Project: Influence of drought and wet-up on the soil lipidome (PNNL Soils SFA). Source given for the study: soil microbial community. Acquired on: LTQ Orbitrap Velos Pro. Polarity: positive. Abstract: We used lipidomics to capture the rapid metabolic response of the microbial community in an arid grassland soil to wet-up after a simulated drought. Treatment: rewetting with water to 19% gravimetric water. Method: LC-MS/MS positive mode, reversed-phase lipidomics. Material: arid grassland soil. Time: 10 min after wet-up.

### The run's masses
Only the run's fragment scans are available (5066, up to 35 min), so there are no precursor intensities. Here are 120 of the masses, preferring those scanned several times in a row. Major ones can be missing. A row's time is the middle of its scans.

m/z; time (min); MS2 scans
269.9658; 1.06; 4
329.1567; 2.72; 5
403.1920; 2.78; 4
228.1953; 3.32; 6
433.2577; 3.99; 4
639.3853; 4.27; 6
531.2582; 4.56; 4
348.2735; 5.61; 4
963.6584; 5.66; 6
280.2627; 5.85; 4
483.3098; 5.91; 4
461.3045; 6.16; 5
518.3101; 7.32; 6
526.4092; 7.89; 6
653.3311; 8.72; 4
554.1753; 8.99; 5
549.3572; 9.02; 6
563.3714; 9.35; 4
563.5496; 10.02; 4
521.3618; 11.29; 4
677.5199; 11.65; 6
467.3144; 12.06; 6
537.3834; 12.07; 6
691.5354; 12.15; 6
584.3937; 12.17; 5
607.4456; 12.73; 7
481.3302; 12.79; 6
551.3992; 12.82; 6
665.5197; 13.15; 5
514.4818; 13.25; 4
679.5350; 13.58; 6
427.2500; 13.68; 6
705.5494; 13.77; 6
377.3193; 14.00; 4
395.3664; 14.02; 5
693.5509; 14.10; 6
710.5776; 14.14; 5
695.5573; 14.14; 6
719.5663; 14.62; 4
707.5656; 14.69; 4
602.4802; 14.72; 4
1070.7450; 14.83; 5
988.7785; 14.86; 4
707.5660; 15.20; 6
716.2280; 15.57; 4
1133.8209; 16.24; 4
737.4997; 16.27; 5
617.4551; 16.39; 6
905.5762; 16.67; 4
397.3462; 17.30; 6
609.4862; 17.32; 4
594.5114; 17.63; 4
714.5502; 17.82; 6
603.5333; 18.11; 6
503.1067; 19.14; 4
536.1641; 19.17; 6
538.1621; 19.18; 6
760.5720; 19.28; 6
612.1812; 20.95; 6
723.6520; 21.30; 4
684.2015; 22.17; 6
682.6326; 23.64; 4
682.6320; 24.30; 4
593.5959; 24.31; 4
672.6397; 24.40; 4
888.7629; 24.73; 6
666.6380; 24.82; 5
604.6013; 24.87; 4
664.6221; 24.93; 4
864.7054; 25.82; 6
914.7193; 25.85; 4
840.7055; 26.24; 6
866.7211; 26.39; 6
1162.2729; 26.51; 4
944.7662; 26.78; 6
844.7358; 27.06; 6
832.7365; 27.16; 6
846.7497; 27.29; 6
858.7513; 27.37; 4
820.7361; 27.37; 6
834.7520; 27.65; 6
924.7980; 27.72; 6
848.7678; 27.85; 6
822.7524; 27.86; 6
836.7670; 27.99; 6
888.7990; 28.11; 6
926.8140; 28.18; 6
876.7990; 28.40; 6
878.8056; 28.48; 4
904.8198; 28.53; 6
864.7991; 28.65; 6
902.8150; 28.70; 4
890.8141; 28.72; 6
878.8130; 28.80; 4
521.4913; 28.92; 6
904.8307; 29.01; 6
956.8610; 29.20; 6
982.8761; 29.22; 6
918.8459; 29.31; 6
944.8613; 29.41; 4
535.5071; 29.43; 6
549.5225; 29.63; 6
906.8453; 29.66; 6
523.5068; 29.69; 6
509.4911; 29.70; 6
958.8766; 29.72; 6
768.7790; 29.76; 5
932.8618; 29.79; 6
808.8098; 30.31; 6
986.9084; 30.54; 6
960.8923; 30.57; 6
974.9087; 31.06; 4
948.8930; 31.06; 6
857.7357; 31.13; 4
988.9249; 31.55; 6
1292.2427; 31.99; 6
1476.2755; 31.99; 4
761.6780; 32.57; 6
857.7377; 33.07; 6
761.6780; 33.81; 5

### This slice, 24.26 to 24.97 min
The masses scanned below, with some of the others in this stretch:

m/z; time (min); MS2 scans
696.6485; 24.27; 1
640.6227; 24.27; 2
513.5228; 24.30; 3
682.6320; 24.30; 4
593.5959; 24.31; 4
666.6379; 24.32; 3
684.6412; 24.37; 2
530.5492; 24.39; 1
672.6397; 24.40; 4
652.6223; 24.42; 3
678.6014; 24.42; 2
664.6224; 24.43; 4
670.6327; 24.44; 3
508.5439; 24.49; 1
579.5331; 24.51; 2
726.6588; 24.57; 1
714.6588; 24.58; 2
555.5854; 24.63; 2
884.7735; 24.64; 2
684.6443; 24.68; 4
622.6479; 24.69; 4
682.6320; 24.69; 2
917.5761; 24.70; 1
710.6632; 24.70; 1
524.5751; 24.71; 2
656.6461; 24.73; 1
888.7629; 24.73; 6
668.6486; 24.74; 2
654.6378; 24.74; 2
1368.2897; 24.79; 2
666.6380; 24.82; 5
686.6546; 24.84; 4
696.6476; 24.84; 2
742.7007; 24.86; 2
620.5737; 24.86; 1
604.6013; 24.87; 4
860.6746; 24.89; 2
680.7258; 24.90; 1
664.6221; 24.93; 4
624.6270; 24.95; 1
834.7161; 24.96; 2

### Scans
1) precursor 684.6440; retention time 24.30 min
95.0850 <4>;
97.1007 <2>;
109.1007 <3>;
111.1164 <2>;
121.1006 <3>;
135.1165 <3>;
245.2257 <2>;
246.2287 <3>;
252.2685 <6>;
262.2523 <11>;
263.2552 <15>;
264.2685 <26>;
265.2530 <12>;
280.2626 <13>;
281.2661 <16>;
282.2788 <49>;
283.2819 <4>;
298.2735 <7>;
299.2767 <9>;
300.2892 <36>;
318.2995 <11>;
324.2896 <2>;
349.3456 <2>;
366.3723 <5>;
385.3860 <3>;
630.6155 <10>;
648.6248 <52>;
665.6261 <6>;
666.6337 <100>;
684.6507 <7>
Precursor loses H2O to 666.6337, 2 H2O to 648.6248.

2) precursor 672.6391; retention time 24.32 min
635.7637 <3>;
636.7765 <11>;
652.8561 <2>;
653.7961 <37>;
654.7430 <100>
Composition C41H84NO5+; not identified further. The selected precursor is its M+2 isotope peak.

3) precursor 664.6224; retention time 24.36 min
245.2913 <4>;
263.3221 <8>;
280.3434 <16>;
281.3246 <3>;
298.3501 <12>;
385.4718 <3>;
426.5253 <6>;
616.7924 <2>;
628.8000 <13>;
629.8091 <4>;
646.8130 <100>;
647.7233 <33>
Reads as inorganic or metal-containing ion. (p = 0.65)

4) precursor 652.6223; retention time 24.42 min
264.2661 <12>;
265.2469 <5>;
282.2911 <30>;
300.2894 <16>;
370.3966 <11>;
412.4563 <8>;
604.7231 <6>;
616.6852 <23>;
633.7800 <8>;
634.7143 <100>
Composition C41H82NO4+; not identified further. A better scan would help confirm this. Some main peaks are unassigned, so the spectrum may be mixed.

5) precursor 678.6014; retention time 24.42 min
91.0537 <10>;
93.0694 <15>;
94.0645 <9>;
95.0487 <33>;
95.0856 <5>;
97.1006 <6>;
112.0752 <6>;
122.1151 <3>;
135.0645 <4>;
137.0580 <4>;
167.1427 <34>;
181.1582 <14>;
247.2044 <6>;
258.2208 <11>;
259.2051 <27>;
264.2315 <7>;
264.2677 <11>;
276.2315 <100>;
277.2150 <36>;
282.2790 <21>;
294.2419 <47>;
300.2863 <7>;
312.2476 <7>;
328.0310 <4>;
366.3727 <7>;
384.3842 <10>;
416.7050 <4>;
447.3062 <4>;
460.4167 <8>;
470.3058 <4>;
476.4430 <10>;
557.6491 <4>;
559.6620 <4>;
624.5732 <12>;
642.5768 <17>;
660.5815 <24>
Likely formula C42H79NO5 ([M+H]+, ion C42H80NO5+). (p = 0.77).
Peak formulas, by exact mass:
- m/z 91.0537 C7H7+
- m/z 93.0694 C7H9+
- m/z 94.0645 C6H8N+
- m/z 95.0487 C6H7O+
- m/z 95.0856 C7H11+
- m/z 97.1006 C7H13+
- m/z 112.0752 C6H10NO+
- m/z 167.1427 C11H19O+
- m/z 181.1582 C12H21O+
- m/z 247.2044 C17H27O+
- m/z 258.2208 C18H28N+
- m/z 259.2051 C18H27O+
- m/z 264.2315 C17H30NO+
- m/z 264.2677 C18H34N+
- m/z 276.2315 C18H30NO+
- m/z 277.2150 C18H29O2+
- m/z 282.2790 C18H36NO+
- m/z 294.2419 C18H32NO2+
- m/z 366.3727 C24H48NO+
- m/z 384.3842 C24H50NO2+
- m/z 476.4430 C31H58NO2+

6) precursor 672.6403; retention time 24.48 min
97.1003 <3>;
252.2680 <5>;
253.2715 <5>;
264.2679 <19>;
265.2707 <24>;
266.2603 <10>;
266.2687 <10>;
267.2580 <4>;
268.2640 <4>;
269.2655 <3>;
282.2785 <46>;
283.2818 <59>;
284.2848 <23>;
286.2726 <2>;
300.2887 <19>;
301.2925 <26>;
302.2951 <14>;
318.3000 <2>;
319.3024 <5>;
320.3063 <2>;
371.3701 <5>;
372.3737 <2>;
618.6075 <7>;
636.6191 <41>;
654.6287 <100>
Tentative composition C41H84NO5+. The selected precursor is its M+2 isotope peak.

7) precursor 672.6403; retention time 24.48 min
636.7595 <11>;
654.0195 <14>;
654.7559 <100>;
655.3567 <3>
Tentative composition C41H84NO5+. The selected precursor is its M+2 isotope peak.

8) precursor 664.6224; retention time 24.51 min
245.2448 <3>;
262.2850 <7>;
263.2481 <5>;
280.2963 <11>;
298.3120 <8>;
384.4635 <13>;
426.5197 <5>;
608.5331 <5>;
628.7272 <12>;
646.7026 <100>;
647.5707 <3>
Composition C42H82NO4+; not identified further. A better scan would help confirm this. Some main peaks are unassigned, so the spectrum may be mixed.

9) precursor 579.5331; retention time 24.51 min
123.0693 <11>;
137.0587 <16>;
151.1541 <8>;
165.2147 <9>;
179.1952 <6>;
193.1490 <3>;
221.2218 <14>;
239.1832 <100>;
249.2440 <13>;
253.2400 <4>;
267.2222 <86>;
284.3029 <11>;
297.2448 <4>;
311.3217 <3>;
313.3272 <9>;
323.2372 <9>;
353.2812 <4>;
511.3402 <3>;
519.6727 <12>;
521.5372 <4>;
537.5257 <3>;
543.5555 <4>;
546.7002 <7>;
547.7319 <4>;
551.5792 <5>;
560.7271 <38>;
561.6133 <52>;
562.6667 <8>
Composition C37H71O4+; not identified further. A better scan would help confirm this.

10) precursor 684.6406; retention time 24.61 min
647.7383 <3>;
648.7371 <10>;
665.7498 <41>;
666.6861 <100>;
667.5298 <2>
Tentative composition C42H84NO5+. The selected precursor is its M+2 isotope peak.

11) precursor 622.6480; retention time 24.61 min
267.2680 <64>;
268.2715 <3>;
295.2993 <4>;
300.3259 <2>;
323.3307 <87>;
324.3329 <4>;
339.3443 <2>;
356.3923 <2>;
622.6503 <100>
Tentative composition C41H84NO2+. (p = 0.86).
Peak formulas, by exact mass:
- m/z 267.2680 C18H35O+
- m/z 295.2993 C20H39O+
- m/z 323.3307 C22H43O+
- m/z 622.6503 precursor

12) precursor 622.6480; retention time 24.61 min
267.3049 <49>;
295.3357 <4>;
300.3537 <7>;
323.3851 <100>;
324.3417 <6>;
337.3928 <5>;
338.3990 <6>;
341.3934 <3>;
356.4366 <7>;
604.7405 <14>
Tentative composition C41H84NO2+. A better scan would help confirm this. Some main peaks are unassigned, so the spectrum may be mixed.

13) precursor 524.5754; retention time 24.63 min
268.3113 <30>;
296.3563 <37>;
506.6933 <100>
Tentative composition C35H74NO+. A better scan would help confirm this.

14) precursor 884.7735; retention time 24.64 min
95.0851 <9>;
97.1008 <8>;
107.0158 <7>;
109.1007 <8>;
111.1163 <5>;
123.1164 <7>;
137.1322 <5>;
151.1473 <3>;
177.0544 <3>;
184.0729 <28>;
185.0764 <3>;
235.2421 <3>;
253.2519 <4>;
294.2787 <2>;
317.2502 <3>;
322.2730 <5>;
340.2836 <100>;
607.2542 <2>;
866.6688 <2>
By mass alone: 137.1322 C10H17+, 123.1164 C9H15+, 109.1007 C8H13+, 97.1008 C7H13+, 95.0851 C7H11+.

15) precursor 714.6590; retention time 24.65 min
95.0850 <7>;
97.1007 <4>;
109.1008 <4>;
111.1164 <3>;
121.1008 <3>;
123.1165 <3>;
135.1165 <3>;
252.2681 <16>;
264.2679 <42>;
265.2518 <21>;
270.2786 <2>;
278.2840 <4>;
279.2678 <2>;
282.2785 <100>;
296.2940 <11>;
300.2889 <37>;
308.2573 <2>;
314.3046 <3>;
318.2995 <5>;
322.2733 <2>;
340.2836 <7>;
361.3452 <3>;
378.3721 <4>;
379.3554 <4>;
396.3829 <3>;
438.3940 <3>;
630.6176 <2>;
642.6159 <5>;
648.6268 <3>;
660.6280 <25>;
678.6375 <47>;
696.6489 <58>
A weak lead: Cer 43:0;O5, C43H87NO6, [M+H]+. (p = 0.59).
Peak formulas, by exact mass:
- m/z 95.0850 C7H11+
- m/z 97.1007 C7H13+
- m/z 109.1008 C8H13+
- m/z 252.2681 C17H34N+
- m/z 264.2679 C18H34N+
- m/z 265.2518 C18H33O+
- m/z 282.2785 C18H36NO+
- m/z 296.2940 C19H38NO+
- m/z 300.2889 C18H38NO2+
- m/z 318.2995 C18H40NO3+
- m/z 340.2836 C20H38NO3+
- m/z 378.3721 C25H48NO+
- m/z 379.3554 C25H47O2+
- m/z 642.6159 C43H80NO2+
- m/z 660.6280 C43H82NO3+
- m/z 678.6375 C43H84NO4+
- m/z 696.6489 C43H86NO5+

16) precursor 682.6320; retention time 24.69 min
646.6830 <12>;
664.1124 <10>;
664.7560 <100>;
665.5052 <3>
Tentative composition C42H84NO5+. Some main peaks are unassigned, so the spectrum may be mixed.

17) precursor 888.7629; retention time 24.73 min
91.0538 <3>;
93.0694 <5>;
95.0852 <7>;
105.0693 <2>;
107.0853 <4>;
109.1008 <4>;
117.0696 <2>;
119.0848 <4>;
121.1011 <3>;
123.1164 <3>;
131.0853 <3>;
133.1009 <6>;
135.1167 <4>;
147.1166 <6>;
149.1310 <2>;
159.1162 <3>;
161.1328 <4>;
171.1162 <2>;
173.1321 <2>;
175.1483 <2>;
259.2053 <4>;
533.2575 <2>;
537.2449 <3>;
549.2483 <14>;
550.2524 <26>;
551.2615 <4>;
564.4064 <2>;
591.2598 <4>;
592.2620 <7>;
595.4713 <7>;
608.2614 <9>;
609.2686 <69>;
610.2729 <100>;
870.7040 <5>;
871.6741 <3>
Tentative composition C55H102NO7+. Some main peaks are unassigned, so the spectrum may be mixed.

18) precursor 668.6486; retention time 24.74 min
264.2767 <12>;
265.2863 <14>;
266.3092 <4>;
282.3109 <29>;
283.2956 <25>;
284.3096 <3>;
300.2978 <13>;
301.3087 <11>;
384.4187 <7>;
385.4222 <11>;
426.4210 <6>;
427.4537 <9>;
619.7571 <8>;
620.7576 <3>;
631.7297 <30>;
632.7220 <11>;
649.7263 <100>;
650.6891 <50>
Reads as inorganic or metal-containing ion. A better scan would help confirm this. (p = 0.62)

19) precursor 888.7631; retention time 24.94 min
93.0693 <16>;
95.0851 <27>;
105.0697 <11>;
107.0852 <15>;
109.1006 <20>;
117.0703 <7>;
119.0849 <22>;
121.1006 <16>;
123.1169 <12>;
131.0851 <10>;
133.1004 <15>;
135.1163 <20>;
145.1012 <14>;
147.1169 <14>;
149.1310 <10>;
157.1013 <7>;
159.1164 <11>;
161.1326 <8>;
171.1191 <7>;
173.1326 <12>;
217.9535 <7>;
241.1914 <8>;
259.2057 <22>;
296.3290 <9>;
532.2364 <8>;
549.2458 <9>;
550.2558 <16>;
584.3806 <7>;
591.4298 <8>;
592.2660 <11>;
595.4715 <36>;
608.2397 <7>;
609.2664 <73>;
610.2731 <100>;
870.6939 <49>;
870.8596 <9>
By mass alone: 173.1326 C13H17+, 161.1326 C12H17+, 159.1164 C12H15+, 157.1013 C12H13+, 147.1169 C11H15+, 145.1012 C11H13+, 135.1163 C10H15+, 133.1004 C10H13+, 131.0851 C10H11+, 123.1169 C9H15+, 121.1006 C9H13+, 119.0849 C9H11+, 117.0703 C9H9+, 109.1006 C8H13+, 107.0852 C8H11+, 105.0697 C8H9+, 95.0851 C7H11+, 93.0693 C7H9+.

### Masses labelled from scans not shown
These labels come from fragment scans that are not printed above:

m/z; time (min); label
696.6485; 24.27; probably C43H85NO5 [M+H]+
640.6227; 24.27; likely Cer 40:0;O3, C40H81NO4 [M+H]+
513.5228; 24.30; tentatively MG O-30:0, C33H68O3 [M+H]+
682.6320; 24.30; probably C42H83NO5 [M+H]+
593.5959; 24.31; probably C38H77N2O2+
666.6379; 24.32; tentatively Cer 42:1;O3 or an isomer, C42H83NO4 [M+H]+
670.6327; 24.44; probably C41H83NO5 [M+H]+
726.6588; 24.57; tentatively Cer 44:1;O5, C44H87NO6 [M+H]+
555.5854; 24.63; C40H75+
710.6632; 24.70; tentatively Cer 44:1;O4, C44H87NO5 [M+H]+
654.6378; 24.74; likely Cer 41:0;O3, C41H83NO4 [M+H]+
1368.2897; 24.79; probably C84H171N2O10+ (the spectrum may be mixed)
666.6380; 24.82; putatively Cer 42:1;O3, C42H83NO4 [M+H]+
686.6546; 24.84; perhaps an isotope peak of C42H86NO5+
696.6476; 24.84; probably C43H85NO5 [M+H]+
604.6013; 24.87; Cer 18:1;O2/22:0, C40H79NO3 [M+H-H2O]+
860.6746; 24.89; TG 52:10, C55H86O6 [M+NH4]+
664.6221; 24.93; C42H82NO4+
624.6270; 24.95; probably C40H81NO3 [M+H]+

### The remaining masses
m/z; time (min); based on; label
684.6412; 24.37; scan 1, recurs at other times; no label (perhaps background, or a peak's tail)
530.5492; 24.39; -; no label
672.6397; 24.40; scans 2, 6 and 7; perhaps an isotope peak of C41H84NO5+
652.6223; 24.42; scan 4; probably C41H82NO4+ (the spectrum may be mixed)
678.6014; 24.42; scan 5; probably C42H79NO5 [M+H]+
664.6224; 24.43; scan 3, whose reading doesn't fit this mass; no label
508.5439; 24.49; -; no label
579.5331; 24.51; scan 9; probably C37H71O4+
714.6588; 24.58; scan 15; tentatively Cer 43:0;O5, C43H87NO6 [M+H]+
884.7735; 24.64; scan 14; no label
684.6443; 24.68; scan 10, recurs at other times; perhaps an isotope peak of C42H84NO5+ (perhaps background, or a peak's tail)
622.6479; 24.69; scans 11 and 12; tentatively C41H84NO2+
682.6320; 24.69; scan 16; tentatively C42H84NO5+ (the spectrum may be mixed)
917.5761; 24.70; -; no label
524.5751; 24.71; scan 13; tentatively C35H74NO+
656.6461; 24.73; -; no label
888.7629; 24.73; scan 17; tentatively C55H102NO7+ (the spectrum may be mixed)
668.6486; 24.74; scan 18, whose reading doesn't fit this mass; no label
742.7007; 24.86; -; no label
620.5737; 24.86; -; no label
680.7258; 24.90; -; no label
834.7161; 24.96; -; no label